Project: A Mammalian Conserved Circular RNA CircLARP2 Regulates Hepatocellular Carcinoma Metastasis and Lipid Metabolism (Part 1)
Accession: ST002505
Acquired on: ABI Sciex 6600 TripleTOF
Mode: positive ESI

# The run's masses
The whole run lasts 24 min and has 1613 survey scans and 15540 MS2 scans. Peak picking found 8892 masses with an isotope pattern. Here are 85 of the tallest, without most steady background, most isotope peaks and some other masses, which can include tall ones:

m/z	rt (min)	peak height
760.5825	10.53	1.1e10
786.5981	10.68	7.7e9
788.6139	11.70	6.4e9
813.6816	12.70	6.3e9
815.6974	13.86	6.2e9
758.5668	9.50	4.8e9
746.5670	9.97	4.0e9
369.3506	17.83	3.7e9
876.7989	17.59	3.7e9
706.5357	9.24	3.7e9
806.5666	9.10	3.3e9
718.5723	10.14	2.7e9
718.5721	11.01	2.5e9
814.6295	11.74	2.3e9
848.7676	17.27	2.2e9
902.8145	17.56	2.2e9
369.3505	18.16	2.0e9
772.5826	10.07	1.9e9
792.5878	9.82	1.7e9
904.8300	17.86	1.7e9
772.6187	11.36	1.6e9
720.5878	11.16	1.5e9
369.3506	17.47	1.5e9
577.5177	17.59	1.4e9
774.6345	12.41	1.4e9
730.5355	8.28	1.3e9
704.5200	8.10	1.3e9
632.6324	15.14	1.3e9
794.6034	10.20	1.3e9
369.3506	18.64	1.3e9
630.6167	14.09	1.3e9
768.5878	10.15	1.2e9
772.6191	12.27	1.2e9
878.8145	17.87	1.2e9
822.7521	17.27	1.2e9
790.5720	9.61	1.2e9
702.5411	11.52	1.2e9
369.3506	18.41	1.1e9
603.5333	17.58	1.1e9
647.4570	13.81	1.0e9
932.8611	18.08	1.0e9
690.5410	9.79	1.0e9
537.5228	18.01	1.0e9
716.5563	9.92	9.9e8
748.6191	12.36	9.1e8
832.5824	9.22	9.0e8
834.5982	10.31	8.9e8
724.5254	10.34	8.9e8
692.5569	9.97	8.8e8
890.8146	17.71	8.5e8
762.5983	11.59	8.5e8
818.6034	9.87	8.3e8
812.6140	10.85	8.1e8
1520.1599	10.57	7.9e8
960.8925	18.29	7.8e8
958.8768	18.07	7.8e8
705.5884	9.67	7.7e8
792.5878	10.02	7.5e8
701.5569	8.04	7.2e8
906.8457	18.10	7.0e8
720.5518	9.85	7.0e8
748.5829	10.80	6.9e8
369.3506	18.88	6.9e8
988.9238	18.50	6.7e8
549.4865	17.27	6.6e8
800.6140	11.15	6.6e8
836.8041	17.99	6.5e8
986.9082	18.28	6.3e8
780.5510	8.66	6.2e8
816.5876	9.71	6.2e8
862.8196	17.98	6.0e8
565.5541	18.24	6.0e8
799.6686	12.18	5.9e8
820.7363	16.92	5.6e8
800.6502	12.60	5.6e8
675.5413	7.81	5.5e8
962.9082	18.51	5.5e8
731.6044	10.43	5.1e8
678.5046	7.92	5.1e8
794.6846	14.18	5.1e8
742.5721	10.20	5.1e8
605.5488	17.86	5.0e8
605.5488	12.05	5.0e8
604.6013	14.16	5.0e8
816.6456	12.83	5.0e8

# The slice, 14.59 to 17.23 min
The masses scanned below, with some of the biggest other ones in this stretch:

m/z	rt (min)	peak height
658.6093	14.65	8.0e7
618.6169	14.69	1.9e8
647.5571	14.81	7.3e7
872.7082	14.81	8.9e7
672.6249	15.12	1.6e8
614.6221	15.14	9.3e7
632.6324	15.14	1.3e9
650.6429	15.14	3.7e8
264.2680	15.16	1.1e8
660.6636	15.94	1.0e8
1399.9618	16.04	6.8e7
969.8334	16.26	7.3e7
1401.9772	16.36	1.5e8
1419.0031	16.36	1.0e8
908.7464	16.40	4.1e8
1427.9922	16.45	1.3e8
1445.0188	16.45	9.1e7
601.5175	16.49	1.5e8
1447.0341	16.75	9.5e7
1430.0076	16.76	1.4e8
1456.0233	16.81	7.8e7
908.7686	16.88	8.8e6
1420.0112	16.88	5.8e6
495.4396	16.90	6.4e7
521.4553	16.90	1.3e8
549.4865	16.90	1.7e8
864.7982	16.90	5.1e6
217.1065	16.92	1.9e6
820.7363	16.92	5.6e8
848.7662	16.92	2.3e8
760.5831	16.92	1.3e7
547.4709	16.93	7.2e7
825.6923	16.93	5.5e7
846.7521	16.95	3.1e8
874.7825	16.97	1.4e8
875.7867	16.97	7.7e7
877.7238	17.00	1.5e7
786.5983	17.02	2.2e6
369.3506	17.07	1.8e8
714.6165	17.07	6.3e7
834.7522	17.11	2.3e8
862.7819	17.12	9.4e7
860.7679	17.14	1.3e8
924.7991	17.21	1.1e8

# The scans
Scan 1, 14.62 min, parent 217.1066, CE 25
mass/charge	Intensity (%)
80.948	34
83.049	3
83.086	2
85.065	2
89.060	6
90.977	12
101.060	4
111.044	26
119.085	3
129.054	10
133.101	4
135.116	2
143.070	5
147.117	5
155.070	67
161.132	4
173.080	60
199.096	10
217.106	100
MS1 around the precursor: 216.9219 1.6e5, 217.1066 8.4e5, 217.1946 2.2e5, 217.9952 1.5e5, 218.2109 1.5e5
C10H17O5+; most likely C10H16O5 as [M+H]+. No structure assigned.
Fragment ions: 83.049 = C5H7O+ loss of C5H10O4; 89.060 = C4H9O2+ loss of C6H8O3; 101.060 = C5H9O2+ loss of C5H8O3; 111.044 = C6H7O2+ loss of C4H10O3; 129.054 = C6H9O3+ loss of C4H8O2; 143.070 = C7H11O3+ loss of C3H6O2; 155.070 = C8H11O3+ loss of C2H6O2; 173.080 = C8H13O4+ loss of C2H4O; 199.096 = C10H15O4+ loss of H2O; 217.106 = C10H17O5+ (precursor)
Structure candidates, most likely first: Lactone G (AA-DEG), O=C1CCCCC(=O)OCCOCCO1 as [M+H]+, p=0.29; bis(2-hydroxyethyl) hexanedioate, O=C(CCCCC(=O)OCCO)OCCO as [M+H-H2O]+, p=0.05; none of these, p=0.66

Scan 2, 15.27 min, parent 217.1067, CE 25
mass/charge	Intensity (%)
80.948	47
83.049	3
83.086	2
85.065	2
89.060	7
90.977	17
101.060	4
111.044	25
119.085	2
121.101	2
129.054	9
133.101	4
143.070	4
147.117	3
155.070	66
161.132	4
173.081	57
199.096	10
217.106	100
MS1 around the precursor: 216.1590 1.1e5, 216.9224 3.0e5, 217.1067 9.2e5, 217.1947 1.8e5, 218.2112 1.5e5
C10H17O5+; most likely C10H16O5 as [M+H]+. No structure assigned.
Fragment ions: 83.049 = C5H7O+ loss of C5H10O4; 89.060 = C4H9O2+ loss of C6H8O3; 101.060 = C5H9O2+ loss of C5H8O3; 111.044 = C6H7O2+ loss of C4H10O3; 129.054 = C6H9O3+ loss of C4H8O2; 143.070 = C7H11O3+ loss of C3H6O2; 155.070 = C8H11O3+ loss of C2H6O2; 173.081 = C8H13O4+ loss of C2H4O; 199.096 = C10H15O4+ loss of H2O; 217.106 = C10H17O5+ (precursor)
Structure candidates, most likely first: Lactone G (AA-DEG), O=C1CCCCC(=O)OCCOCCO1 as [M+H]+, p=0.29; bis(2-hydroxyethyl) hexanedioate, O=C(CCCCC(=O)OCCO)OCCO as [M+H-H2O]+, p=0.05; none of these, p=0.66

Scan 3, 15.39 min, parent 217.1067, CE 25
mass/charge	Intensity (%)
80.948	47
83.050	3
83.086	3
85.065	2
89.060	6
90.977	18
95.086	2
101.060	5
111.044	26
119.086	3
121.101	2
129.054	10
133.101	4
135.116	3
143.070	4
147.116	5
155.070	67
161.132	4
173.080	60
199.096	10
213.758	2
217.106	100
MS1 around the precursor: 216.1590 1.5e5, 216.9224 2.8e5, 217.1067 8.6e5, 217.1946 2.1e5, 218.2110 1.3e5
C10H17O5+; most likely C10H16O5 as [M+H]+. No structure assigned.
Fragment ions: 83.050 = C5H7O+ loss of C5H10O4; 89.060 = C4H9O2+ loss of C6H8O3; 101.060 = C5H9O2+ loss of C5H8O3; 111.044 = C6H7O2+ loss of C4H10O3; 119.086 = C9H11+; 129.054 = C6H9O3+ loss of C4H8O2; 143.070 = C7H11O3+ loss of C3H6O2; 155.070 = C8H11O3+ loss of C2H6O2; 173.080 = C8H13O4+ loss of C2H4O; 199.096 = C10H15O4+ loss of H2O; 217.106 = C10H17O5+ (precursor)
Structure candidates, most likely first: Lactone G (AA-DEG), O=C1CCCCC(=O)OCCOCCO1 as [M+H]+, p=0.29; bis(2-hydroxyethyl) hexanedioate, O=C(CCCCC(=O)OCCO)OCCO as [M+H-H2O]+, p=0.05; none of these, p=0.66

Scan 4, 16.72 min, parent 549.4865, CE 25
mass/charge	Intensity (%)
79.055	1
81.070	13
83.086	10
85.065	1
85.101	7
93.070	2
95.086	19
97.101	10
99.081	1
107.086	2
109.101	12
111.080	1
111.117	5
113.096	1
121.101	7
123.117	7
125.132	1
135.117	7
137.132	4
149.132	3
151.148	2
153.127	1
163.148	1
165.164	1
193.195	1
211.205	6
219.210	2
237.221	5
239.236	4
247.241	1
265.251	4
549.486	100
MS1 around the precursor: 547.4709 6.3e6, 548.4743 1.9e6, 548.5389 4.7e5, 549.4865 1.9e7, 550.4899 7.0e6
The ion is C35H65O4+. Class: Glycerolipids.
Fragment ions: 79.055 = C6H7+; 81.070 = C6H9+; 83.086 = C6H11+; 85.065 = C5H9O+; 85.101 = C6H13+; 93.070 = C7H9+; 95.086 = C7H11+; 97.101 = C7H13+; 107.086 = C8H11+; 109.101 = C8H13+; 111.080 = C7H11O+; 111.117 = C8H15+; 121.101 = C9H13+; 123.117 = C9H15+; 125.132 = C9H17+; 135.117 = C10H15+; 137.132 = C10H17+; 149.132 = C11H17+; 151.148 = C11H19+; 163.148 = C12H19+; 165.164 = C12H21+; 211.205 = C14H27O+; 237.221 = C16H29O+; 239.236 = C16H31O+; 549.486 = C35H65O4+ (precursor)

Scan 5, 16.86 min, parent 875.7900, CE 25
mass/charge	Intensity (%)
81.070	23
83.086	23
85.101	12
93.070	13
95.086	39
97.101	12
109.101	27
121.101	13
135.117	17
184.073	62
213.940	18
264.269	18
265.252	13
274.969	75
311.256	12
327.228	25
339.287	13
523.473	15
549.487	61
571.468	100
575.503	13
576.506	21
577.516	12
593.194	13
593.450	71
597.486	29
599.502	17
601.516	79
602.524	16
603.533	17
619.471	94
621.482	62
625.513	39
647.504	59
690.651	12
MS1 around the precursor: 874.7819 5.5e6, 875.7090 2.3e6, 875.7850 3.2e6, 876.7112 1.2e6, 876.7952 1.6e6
By mass alone: 135.117 C10H15+, 121.101 C9H13+, 109.101 C8H13+, 97.101 C7H13+, 95.086 C7H11+, 93.070 C7H9+, 85.101 C6H13+, 83.086 C6H11+, 81.070 C6H9+. No confident formula. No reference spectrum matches.

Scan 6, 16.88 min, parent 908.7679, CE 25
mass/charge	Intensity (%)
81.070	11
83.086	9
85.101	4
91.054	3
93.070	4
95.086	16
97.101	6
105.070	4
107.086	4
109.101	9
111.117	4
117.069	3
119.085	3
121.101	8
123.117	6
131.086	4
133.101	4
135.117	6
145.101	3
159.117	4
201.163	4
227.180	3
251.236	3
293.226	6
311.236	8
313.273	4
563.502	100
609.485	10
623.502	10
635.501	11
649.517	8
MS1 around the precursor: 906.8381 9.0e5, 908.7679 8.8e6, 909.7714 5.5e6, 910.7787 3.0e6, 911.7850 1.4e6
triacylglycerol; TG 55:7; C58H98O6; [M+NH4]+. Only the total of carbons and double bonds is known.
Fragment ions: 81.070 = C6H9+; 83.086 = C6H11+; 85.101 = C6H13+; 93.070 = C7H9+; 95.086 = C7H11+; 97.101 = C7H13+; 109.101 = C8H13+; 111.117 = C8H15+; 121.101 = C9H13+; 123.117 = C9H15+; 133.101 = C10H13+; 135.117 = C10H15+; 293.226 = C22H29+; 563.502 = C36H67O4+; 623.502 = C41H67O4+; 649.517 = C43H69O4+

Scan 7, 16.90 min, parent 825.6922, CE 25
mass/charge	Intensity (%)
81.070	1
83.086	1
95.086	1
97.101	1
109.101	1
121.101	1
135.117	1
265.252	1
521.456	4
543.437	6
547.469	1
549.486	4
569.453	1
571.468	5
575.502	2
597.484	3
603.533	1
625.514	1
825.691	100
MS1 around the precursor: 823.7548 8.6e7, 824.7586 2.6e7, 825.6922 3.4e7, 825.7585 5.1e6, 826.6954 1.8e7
C51H94NaO6+; most likely C51H94O6 as [M+Na]+. No structure assigned. Class: Glycerolipids.
Fragment ions: 81.070 = C6H9+; 83.086 = C6H11+; 95.086 = C7H11+; 97.101 = C7H13+; 109.101 = C8H13+; 121.101 = C9H13+; 135.117 = C10H15+; 265.252 = C18H33O+; 543.437 = C33H60NaO4+; 547.469 = C33H64NaO4+; 569.453 = C35H62NaO4+; 597.484 = C37H66NaO4+; 603.533 = C37H72NaO4+; 825.691 = C51H94NaO6+ (precursor)

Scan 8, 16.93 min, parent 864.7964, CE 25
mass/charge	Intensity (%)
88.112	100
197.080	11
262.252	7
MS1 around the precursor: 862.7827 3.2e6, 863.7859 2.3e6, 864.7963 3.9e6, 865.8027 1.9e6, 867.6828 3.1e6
The ion is C54H106NO6+. Class: Glycerolipids.
Fragment ions: 197.080 = C10H13O4+; 262.252 = C18H32N+

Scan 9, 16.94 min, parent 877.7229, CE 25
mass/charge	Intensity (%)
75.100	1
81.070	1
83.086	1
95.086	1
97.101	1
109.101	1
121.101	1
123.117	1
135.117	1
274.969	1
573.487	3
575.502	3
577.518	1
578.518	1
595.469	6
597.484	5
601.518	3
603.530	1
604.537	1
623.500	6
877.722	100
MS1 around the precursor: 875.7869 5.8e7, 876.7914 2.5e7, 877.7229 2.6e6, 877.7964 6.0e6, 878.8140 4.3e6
C55H98NaO6+; most likely C55H98O6 as [M+Na]+. No structure assigned. Class: Glycerolipids.
Fragment ions: 81.070 = C6H9+; 83.086 = C6H11+; 95.086 = C7H11+; 97.101 = C7H13+; 109.101 = C8H13+; 121.101 = C9H13+; 123.117 = C9H15+; 135.117 = C10H15+; 595.469 = C37H64NaO4+; 597.484 = C37H66NaO4+; 623.500 = C39H68NaO4+; 877.722 = C55H98NaO6+ (precursor)

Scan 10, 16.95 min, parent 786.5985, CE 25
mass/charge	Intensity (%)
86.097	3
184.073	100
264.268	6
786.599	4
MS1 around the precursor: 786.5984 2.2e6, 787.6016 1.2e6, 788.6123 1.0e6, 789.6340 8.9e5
Level 3: PC 36:2 | C44H84NO8P | [M+H]+.
Fragment ions: 184.073 = C5H15NO4P+; 264.268 = C18H34N+; 786.599 = C44H85NO8P+ (precursor)

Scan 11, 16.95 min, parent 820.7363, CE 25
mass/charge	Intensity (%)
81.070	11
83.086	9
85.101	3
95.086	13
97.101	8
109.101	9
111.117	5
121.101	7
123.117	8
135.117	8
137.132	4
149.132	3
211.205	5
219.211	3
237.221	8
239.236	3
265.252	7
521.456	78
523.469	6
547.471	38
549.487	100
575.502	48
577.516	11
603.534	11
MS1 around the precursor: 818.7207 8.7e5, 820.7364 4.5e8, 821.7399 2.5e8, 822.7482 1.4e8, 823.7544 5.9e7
Comes out with scan 7, and the two masses fit one molecule, C51H94O6, as [M+Na]+ there and [M+NH4]+ here. triacylglycerol; TG 48:2; C51H94O6; [M+NH4]+.
Fragment ions: 81.070 = C6H9+; 83.086 = C6H11+; 95.086 = C7H11+; 97.101 = C7H13+; 109.101 = C8H13+; 111.117 = C8H15+; 121.101 = C9H13+; 123.117 = C9H15+; 135.117 = C10H15+; 211.205 = C14H27O+; 237.221 = C16H29O+; 265.252 = C18H33O+; 521.456 = C33H61O4+; 547.471 = C35H63O4+; 549.487 = C35H65O4+; 575.502 = C37H67O4+; 603.534 = C39H71O4+

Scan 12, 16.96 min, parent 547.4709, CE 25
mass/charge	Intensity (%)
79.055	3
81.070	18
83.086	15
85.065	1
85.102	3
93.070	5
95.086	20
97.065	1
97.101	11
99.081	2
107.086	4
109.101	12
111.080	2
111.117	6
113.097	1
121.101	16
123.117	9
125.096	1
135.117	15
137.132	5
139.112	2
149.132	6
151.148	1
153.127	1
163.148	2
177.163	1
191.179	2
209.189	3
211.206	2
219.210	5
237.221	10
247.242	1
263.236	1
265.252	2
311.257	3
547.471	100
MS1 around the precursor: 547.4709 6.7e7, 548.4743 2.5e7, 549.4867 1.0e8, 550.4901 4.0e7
Elutes with scan 11, which has this ion among its fragments, so it may be a piece formed before the scan. Going by this scan only: The ion is C35H63O4+.
Fragment ions: 79.055 = C6H7+; 81.070 = C6H9+; 83.086 = C6H11+; 85.065 = C5H9O+; 85.102 = C6H13+; 93.070 = C7H9+; 95.086 = C7H11+; 97.065 = C6H9O+; 97.101 = C7H13+; 99.081 = C6H11O+; 107.086 = C8H11+; 109.101 = C8H13+; 111.080 = C7H11O+; 111.117 = C8H15+; 113.097 = C7H13O+; 121.101 = C9H13+; 123.117 = C9H15+; 125.096 = C8H13O+; 135.117 = C10H15+; 137.132 = C10H17+; 139.112 = C9H15O+; 149.132 = C11H17+; 151.148 = C11H19+; 153.127 = C10H17O+; 163.148 = C12H19+; 177.163 = C13H21+; 191.179 = C14H23+; 209.189 = C14H25O+; 211.206 = C14H27O+; 219.210 = C16H27+; 237.221 = C16H29O+; 247.242 = C18H31+; 263.236 = C18H31O+; 265.252 = C18H33O+; 547.471 = C35H63O4+ (precursor)

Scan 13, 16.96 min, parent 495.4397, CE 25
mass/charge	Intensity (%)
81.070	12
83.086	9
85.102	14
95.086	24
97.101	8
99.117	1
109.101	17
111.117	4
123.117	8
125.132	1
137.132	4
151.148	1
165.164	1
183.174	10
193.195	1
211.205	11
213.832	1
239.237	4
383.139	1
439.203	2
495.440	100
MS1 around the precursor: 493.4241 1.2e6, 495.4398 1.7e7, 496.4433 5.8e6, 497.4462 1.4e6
Best ion formula, uncertain: C31H59O4+.
Fragment ions: 81.070 = C6H9+; 83.086 = C6H11+; 85.102 = C6H13+; 95.086 = C7H11+; 97.101 = C7H13+; 109.101 = C8H13+; 111.117 = C8H15+; 123.117 = C9H15+; 137.132 = C10H17+; 151.148 = C11H19+; 165.164 = C12H21+; 183.174 = C12H23O+; 193.195 = C14H25+; 211.205 = C14H27O+; 239.237 = C16H31O+; 495.440 = C31H59O4+ (precursor)

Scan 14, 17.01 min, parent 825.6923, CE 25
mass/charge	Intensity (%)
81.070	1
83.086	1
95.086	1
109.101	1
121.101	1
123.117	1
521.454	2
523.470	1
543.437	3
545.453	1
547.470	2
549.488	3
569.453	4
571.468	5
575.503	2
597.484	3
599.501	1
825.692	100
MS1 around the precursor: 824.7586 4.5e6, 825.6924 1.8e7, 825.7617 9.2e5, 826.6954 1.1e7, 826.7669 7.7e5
Comes out with scan 11, and the two masses fit one molecule, C51H94O6, as [M+NH4]+ there and [M+Na]+ here. So this ion is probably C51H94NaO6+.
Fragment ions: 81.070 = C6H9+; 83.086 = C6H11+; 95.086 = C7H11+; 109.101 = C8H13+; 121.101 = C9H13+; 123.117 = C9H15+; 521.454 = C31H62NaO4+; 523.470 = C31H64NaO4+; 543.437 = C33H60NaO4+; 545.453 = C33H62NaO4+; 547.470 = C33H64NaO4+; 549.488 = C35H65O4+; 569.453 = C35H62NaO4+; 571.468 = C35H64NaO4+; 575.503 = C37H67O4+; 597.484 = C37H66NaO4+; 599.501 = C37H68NaO4+; 825.692 = C51H94NaO6+ (precursor)

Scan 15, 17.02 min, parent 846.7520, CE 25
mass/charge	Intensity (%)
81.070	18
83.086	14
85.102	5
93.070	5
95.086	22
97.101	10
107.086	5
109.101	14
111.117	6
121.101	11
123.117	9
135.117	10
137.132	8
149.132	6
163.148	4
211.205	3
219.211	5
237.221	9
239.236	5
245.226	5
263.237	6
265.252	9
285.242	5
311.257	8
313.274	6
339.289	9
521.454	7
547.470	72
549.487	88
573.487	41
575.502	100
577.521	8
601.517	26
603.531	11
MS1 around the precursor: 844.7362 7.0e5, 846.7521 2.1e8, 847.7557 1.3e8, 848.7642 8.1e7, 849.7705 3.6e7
[M+NH4]+ of TG 50:3, C53H96O6 (rule-based lipid annotation).
Fragment ions: 81.070 = C6H9+; 83.086 = C6H11+; 85.102 = C6H13+; 93.070 = C7H9+; 95.086 = C7H11+; 97.101 = C7H13+; 107.086 = C8H11+; 109.101 = C8H13+; 111.117 = C8H15+; 121.101 = C9H13+; 123.117 = C9H15+; 135.117 = C10H15+; 137.132 = C10H17+; 149.132 = C11H17+; 163.148 = C12H19+; 219.211 = C16H27+; 237.221 = C16H29O+; 239.236 = C16H31O+; 245.226 = C18H29+; 263.237 = C18H31O+; 285.242 = C17H33O3+; 311.257 = C19H35O3+; 313.274 = C19H37O3+; 339.289 = C21H39O3+; 549.487 = C35H65O4+; 573.487 = C37H65O4+; 575.502 = C37H67O4+

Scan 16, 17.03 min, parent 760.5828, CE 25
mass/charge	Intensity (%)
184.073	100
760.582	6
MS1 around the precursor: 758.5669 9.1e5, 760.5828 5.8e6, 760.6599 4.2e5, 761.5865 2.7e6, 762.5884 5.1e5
C42H83NO8P+; most likely C42H82NO8P as [M+H]+. No structure assigned. Class: Glycerophospholipids.
Fragment ions: 184.073 = C5H15NO4P+; 760.582 = C42H83NO8P+ (precursor)

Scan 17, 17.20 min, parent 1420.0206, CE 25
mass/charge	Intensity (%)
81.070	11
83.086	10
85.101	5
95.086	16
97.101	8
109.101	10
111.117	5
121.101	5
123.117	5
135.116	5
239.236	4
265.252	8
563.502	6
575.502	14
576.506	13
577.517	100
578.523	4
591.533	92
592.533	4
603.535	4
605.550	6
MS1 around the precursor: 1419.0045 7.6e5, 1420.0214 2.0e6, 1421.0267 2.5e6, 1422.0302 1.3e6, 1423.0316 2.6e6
By mass alone: 123.117 C9H15+, 109.101 C8H13+, 97.101 C7H13+, 95.086 C7H11+, 83.086 C6H11+, 81.070 C6H9+. No confident formula. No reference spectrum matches.

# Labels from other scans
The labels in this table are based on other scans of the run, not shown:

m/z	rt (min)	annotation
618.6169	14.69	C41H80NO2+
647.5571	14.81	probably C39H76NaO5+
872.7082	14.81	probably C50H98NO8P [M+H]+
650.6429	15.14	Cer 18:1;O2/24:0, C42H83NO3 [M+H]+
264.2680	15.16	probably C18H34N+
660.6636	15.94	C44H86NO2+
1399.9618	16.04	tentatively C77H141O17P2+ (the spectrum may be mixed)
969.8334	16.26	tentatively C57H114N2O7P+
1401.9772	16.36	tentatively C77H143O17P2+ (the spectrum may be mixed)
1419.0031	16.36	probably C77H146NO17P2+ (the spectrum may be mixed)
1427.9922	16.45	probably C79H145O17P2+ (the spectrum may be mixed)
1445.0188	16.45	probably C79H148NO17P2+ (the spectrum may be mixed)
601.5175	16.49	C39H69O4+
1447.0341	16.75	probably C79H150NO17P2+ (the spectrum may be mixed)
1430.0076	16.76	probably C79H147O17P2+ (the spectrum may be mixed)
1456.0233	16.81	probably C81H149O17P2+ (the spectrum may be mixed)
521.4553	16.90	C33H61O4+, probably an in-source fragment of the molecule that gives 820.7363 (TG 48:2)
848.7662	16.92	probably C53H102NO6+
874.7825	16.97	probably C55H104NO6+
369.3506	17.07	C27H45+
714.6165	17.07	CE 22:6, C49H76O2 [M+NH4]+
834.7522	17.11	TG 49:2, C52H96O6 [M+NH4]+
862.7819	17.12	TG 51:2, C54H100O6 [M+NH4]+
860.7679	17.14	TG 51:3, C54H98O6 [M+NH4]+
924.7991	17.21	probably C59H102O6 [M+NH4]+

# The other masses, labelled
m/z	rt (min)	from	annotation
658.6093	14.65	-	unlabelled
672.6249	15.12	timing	probably [M+Na]+ of the molecule that gives 650.6429 (Cer 18:1;O2/24:0)
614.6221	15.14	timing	probably [M+H-2H2O]+ of the molecule that gives 650.6429 (Cer 18:1;O2/24:0)
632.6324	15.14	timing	probably [M+H-H2O]+ of the molecule that gives 650.6429 (Cer 18:1;O2/24:0)
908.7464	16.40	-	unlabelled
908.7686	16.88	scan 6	TG 55:7, C58H98O6 [M+NH4]+
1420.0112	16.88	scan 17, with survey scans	probably an isotope peak of 1418.0062
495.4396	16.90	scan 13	tentatively C31H59O4+
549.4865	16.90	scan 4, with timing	C35H65O4+, probably an in-source fragment of the molecule that gives 820.7363 (TG 48:2)
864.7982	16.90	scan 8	C54H106NO6+
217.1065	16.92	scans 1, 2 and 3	probably C10H16O5 [M+H]+
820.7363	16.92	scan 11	TG 48:2, C51H94O6 [M+NH4]+
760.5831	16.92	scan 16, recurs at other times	probably C42H82NO8P [M+H]+ (perhaps background, or a peak's tail)
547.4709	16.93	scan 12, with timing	C35H63O4+, probably an in-source fragment of the molecule that gives 820.7363 (TG 48:2)
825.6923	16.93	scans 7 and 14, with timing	probably [M+Na]+ of the molecule that gives 820.7363 (TG 48:2)
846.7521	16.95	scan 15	TG 50:3, C53H96O6 [M+NH4]+
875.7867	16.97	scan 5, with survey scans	probably an isotope peak of 874.7825
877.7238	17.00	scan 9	probably C55H98O6 [M+Na]+
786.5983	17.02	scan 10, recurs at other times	PC 36:2, C44H84NO8P [M+H]+ (perhaps background, or a peak's tail)

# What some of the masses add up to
- At 15.14 min, 4 masses probably come from one molecule, Cer 18:1;O2/24:0 (C42H83NO3): 650.6429 [M+H]+, 672.6249 [M+Na]+, 632.6324 [M+H-H2O]+ and 614.6221 [M+H-2H2O]+.
- At 16.92 min, 5 masses probably come from one molecule, TG 48:2 (C51H94O6): 820.7363 [M+NH4]+, 825.6923 [M+Na]+, 521.4553 fragment, 547.4709 fragment and 549.4865 fragment.